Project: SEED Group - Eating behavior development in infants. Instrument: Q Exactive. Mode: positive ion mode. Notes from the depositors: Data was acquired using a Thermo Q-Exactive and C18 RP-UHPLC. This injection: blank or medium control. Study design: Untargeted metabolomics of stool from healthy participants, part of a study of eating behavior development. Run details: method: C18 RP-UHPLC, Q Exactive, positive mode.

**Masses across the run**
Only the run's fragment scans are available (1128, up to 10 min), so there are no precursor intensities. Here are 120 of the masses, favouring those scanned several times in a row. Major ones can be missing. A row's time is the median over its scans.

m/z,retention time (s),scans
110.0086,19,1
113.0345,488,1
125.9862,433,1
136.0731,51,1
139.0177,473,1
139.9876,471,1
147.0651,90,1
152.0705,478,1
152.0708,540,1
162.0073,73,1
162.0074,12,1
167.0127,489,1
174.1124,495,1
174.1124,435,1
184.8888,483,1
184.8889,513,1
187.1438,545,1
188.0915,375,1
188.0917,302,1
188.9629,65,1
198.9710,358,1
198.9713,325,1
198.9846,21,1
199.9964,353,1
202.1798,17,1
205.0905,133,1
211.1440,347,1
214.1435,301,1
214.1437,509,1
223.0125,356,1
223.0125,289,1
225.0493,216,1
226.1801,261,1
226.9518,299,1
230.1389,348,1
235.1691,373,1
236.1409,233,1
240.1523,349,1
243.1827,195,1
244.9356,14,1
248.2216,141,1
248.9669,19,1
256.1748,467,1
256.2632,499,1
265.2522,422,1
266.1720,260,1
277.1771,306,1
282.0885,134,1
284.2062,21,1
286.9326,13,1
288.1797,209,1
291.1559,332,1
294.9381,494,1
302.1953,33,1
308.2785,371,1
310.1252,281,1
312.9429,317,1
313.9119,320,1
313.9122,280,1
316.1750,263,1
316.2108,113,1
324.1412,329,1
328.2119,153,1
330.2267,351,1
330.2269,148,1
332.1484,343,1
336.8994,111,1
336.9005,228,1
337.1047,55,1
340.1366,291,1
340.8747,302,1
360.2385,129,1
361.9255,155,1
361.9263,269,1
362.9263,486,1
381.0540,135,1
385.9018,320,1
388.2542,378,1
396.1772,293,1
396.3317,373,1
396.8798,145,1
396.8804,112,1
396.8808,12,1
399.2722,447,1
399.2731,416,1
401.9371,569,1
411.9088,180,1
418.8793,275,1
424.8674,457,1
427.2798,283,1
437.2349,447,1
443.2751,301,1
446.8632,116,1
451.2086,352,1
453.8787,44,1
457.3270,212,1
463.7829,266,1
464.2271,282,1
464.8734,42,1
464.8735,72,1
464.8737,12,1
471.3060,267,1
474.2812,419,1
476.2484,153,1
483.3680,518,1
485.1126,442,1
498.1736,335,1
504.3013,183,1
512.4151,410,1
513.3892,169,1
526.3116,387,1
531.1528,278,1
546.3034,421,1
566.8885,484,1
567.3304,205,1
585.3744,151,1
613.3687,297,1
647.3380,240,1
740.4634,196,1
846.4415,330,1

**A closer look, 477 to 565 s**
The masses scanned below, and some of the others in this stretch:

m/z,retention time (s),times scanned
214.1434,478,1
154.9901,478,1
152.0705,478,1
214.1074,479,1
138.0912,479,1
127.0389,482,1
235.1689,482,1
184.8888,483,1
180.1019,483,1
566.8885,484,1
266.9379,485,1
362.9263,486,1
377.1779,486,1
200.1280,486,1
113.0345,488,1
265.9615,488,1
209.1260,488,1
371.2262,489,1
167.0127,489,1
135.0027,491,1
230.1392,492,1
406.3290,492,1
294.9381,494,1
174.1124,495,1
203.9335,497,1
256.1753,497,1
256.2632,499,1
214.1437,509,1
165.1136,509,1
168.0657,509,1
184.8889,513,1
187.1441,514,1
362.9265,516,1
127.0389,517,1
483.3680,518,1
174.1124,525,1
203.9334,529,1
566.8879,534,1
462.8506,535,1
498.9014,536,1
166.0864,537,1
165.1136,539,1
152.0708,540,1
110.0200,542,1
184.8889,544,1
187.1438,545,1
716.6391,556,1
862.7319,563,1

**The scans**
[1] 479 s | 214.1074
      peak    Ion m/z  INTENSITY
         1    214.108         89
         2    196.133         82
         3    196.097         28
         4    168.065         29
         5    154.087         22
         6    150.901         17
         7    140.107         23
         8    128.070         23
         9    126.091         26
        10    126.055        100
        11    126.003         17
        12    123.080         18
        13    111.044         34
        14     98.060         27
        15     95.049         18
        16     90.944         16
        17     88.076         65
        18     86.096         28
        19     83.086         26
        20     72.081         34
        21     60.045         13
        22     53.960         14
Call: C10H16NO4+; most likely C10H15NO4 as [M+H]+. No structure assigned.
Peak assignments:
- 60.045 C2H6NO+
- 72.081 C4H10N+
- 83.086 C6H11+
- 86.096 C5H12N+
- 88.076 C4H10NO+
- 95.049 C6H7O+
- 98.060 C5H8NO+
- 111.044 C6H7O2+
- 123.080 C8H11O+ (loss of C2H5NO3)
- 126.055 C6H8NO2+ (loss of C4H8O2)
- 126.091 C7H12NO+ (loss of C3H4O3)
- 128.070 C6H10NO2+ (loss of C4H6O2)
- 140.107 C8H14NO+ (loss of C2H2O3)
- 154.087 C8H12NO2+ (loss of C2H4O2)
- 168.065 C8H10NO3+ (loss of C2H6O)
- 196.097 C10H14NO3+ (loss of H2O)
- 214.108 C10H16NO4+ precursor

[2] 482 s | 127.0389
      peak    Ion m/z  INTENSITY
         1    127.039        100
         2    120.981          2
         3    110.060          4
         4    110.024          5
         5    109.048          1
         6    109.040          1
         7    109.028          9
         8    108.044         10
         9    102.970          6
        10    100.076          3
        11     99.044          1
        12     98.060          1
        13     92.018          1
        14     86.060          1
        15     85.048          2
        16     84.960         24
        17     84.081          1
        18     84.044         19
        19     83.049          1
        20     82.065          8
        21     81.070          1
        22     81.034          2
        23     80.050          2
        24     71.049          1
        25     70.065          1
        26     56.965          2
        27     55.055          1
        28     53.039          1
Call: Ion formula C6H7O3+; adduct and structure open.

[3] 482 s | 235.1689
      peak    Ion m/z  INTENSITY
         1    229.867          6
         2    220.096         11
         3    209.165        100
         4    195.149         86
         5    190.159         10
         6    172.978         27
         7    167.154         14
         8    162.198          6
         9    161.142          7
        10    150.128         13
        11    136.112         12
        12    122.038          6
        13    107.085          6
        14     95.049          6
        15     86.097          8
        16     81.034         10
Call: Small ions: 167.154 C10H19N2+, 107.085 C8H11+, 95.049 C6H7O+, 86.097 C5H12N+, 81.034 C5H5O+.

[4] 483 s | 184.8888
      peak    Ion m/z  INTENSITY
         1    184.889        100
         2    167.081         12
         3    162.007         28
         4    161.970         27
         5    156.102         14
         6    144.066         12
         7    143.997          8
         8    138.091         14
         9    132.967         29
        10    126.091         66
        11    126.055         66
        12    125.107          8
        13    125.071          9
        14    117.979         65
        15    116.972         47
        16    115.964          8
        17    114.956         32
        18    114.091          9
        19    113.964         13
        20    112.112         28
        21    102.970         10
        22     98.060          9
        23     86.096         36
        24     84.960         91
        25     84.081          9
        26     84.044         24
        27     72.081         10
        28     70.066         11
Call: No annotation.

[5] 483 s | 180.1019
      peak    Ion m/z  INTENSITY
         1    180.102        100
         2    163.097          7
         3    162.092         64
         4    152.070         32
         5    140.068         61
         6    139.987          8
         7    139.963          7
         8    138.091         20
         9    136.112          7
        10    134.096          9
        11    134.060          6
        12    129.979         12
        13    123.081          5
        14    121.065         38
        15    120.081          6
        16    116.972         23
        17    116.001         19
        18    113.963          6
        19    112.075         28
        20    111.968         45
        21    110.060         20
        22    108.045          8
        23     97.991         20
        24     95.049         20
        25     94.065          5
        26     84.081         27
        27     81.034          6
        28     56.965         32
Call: C10H14NO2+; most likely C10H13NO2 as [M+H]+. No structure assigned.
Peak assignments:
- 81.034 C5H5O+ (loss of C5H9NO)
- 84.081 C5H10N+ (loss of C5H4O2)
- 94.065 C6H8N+ (loss of C4H6O2)
- 95.049 C6H7O+ (loss of C4H7NO)
- 108.045 C6H6NO+ (loss of C4H8O)
- 110.060 C6H8NO+ (loss of C4H6O)
- 112.075 C6H10NO+ (loss of C4H4O)
- 120.081 C8H10N+ (loss of C2H4O2)
- 121.065 C8H9O+ (loss of C2H5NO)
- 123.081 C8H11O+ (loss of C2H3NO)
- 134.060 C8H8NO+ (loss of C2H6O)
- 134.096 C9H12N+ (loss of CH2O2)
- 136.112 C9H14N+ (loss of CO2)
- 138.091 C8H12NO+ (loss of C2H2O)
- 152.070 C8H10NO2+ (loss of C2H4)
- 162.092 C10H12NO+ (loss of H2O)
- 180.102 C10H14NO2+ precursor

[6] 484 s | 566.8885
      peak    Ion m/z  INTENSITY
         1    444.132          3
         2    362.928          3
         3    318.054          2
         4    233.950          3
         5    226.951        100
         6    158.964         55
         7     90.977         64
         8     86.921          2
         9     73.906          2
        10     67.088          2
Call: Likely salt cluster ion.

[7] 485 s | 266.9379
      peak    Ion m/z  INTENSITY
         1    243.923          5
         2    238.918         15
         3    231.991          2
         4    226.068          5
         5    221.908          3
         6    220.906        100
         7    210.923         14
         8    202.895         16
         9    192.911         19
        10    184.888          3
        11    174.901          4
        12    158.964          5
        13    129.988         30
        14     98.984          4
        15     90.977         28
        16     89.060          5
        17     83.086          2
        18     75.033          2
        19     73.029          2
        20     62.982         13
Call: Likely inorganic or metal-containing ion.

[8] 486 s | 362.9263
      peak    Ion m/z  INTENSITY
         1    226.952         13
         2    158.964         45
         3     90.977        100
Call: Likely salt cluster ion.

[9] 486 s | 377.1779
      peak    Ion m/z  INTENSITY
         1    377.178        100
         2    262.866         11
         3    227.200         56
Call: Tentative composition C15H30NaO9+. This ion alone may not settle the call.

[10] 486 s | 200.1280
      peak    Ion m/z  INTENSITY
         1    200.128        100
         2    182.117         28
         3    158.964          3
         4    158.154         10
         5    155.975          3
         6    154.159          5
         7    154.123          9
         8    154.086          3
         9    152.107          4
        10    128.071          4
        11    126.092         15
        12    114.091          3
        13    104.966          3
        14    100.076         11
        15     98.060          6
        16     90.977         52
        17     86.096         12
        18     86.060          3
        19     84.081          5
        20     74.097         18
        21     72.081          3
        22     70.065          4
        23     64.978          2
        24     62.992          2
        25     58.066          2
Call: Tentative composition C10H18NO3+.
Peak assignments:
- 70.065 C4H8N+
- 72.081 C4H10N+
- 74.097 C4H12N+
- 84.081 C5H10N+
- 86.060 C4H8NO+
- 86.096 C5H12N+
- 98.060 C5H8NO+
- 100.076 C5H10NO+
- 114.091 C6H12NO+ (loss of C4H6O2)
- 126.092 C7H12NO+ (loss of C3H6O2)
- 128.071 C6H10NO2+ (loss of C4H8O)
- 152.107 C9H14NO+ (loss of CH4O2)
- 154.086 C8H12NO2+ (loss of C2H6O)
- 154.123 C9H16NO+ (loss of CH2O2)
- 182.117 C10H16NO2+ (loss of H2O)
- 200.128 C10H18NO3+ precursor

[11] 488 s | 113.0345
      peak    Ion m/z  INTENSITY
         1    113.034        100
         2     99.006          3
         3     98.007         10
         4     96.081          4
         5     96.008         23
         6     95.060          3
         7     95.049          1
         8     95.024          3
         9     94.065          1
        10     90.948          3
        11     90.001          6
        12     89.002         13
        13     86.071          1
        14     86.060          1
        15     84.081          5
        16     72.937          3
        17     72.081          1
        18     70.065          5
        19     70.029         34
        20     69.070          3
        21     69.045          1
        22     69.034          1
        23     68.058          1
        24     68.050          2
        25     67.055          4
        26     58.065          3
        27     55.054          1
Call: [M+H]+ of C4H4N2O2; best candidate, uncertain: Uracil, O=c1cc[nH]c(=O)[nH]1.
Possible structures for C4H4N2O2 [M+H]+ (probability):
- Uracil, O=c1cc[nH]c(=O)[nH]1: 0.58
- something else: 0.42
Peak assignments:
- 69.045 C3H5N2+ (loss of CO2)
- 70.029 C3H4NO+ (loss of HNCO)
- 95.024 C4H3N2O+ (loss of H2O)
- 96.008 C4H2NO2+ (loss of NH3)
- 113.034 C4H5N2O2+ precursor

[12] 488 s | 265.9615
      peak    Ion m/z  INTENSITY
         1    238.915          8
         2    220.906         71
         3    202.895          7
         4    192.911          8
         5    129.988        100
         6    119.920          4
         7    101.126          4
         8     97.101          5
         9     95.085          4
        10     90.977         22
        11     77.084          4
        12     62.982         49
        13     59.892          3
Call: Likely inorganic or metal-containing ion.

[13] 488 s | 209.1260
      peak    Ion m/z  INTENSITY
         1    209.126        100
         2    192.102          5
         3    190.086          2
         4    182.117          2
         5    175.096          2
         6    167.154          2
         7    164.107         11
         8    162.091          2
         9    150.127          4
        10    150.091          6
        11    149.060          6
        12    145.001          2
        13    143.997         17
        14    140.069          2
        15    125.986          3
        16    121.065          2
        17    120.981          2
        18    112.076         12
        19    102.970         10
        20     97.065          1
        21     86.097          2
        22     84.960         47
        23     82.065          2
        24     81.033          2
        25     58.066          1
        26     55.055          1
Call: Ion formula C9H18N2NaO2+; adduct and structure open. This ion alone may not settle the call.

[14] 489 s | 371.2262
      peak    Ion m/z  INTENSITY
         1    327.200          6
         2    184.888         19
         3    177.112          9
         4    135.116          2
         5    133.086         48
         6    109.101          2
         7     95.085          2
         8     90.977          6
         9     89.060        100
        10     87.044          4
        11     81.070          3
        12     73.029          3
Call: Likely Octaethylene glycol, OCCOCCOCCOCCOCCOCCOCCOCCO (C16H34O9, [M+H]+). Class: Organooxygen compounds.
Possible structures for C16H34O9 [M+H]+ (probability):
- Octaethylene glycol, OCCOCCOCCOCCOCCOCCOCCOCCO: 0.89
- something else: 0.11
Peak assignments:
- 89.060 C4H9O2+ from *CCOCCO
- 133.086 C6H13O3+ from *CCOCCOCCO
- 177.112 C8H17O4+ from *CCOCCOCCOCCO
- 327.200 C14H31O8+ (loss of C2H4O)

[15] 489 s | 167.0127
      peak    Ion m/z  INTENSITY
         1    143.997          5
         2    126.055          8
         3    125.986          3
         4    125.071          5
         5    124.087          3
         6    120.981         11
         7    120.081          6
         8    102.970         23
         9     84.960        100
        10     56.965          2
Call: Reads as calcium adduct ion (CaC5H7N2O2+).

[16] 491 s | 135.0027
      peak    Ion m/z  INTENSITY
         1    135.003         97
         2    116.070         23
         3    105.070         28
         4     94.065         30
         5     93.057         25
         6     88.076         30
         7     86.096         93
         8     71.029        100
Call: Likely inorganic or metal-containing ion. This scan alone may not settle the call.

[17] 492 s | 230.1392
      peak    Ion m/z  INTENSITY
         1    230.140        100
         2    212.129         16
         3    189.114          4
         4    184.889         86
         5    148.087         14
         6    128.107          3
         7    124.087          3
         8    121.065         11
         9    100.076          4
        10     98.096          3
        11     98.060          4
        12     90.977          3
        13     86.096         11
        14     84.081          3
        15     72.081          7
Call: Tentative composition C11H20NO4+. The call may need more than this one scan.

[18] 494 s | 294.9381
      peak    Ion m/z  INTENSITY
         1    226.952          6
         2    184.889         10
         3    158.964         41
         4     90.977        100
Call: Likely salt cluster ion.

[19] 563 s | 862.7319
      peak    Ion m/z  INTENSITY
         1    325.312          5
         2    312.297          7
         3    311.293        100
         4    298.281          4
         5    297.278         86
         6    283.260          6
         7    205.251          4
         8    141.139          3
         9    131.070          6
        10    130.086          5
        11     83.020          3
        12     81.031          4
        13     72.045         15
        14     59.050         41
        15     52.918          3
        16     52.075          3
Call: Small ions: 72.045 C3H6NO+, 59.050 C3H7O+.

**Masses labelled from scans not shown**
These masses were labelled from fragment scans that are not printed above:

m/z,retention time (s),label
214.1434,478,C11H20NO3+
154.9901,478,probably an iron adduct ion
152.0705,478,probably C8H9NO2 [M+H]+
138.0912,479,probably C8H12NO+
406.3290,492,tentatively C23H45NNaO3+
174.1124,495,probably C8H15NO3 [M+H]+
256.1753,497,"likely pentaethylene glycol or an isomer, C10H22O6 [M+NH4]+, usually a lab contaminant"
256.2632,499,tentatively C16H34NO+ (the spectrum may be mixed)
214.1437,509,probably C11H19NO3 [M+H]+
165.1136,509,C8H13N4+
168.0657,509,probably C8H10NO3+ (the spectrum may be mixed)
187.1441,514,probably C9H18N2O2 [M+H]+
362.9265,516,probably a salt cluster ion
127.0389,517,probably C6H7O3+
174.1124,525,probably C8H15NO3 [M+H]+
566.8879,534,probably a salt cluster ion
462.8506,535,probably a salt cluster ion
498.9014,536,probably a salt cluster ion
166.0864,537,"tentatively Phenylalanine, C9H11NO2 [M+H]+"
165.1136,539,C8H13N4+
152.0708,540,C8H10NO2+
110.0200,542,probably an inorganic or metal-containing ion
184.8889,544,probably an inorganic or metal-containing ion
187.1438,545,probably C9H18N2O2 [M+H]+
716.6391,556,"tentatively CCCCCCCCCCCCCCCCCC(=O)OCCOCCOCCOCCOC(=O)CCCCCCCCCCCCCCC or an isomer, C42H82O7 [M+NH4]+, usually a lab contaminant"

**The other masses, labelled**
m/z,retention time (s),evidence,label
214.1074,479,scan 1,probably C10H15NO4 [M+H]+
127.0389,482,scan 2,probably C6H7O3+
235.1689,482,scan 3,no label
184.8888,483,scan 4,no label
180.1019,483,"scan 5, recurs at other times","probably C10H13NO2 [M+H]+ (perhaps background, or a peak's tail)"
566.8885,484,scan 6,probably a salt cluster ion
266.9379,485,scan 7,probably an inorganic or metal-containing ion
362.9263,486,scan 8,probably a salt cluster ion
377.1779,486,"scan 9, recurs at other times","tentatively C15H30NaO9+ (perhaps background, or a peak's tail)"
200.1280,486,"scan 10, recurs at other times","tentatively C10H18NO3+ (perhaps background, or a peak's tail)"
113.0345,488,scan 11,"tentatively Uracil, C4H4N2O2 [M+H]+"
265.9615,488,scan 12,probably an inorganic or metal-containing ion
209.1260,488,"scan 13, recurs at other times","probably C9H18N2NaO2+ (perhaps background, or a peak's tail)"
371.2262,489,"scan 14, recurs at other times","likely Octaethylene glycol, C16H34O9 [M+H]+, usually a lab contaminant (perhaps background, or a peak's tail)"
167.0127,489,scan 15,probably a calcium adduct ion
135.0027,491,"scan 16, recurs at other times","probably an inorganic or metal-containing ion (perhaps background, or a peak's tail)"
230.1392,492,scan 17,tentatively C11H20NO4+
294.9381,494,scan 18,probably a salt cluster ion
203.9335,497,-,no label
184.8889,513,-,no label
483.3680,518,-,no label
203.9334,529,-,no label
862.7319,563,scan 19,no label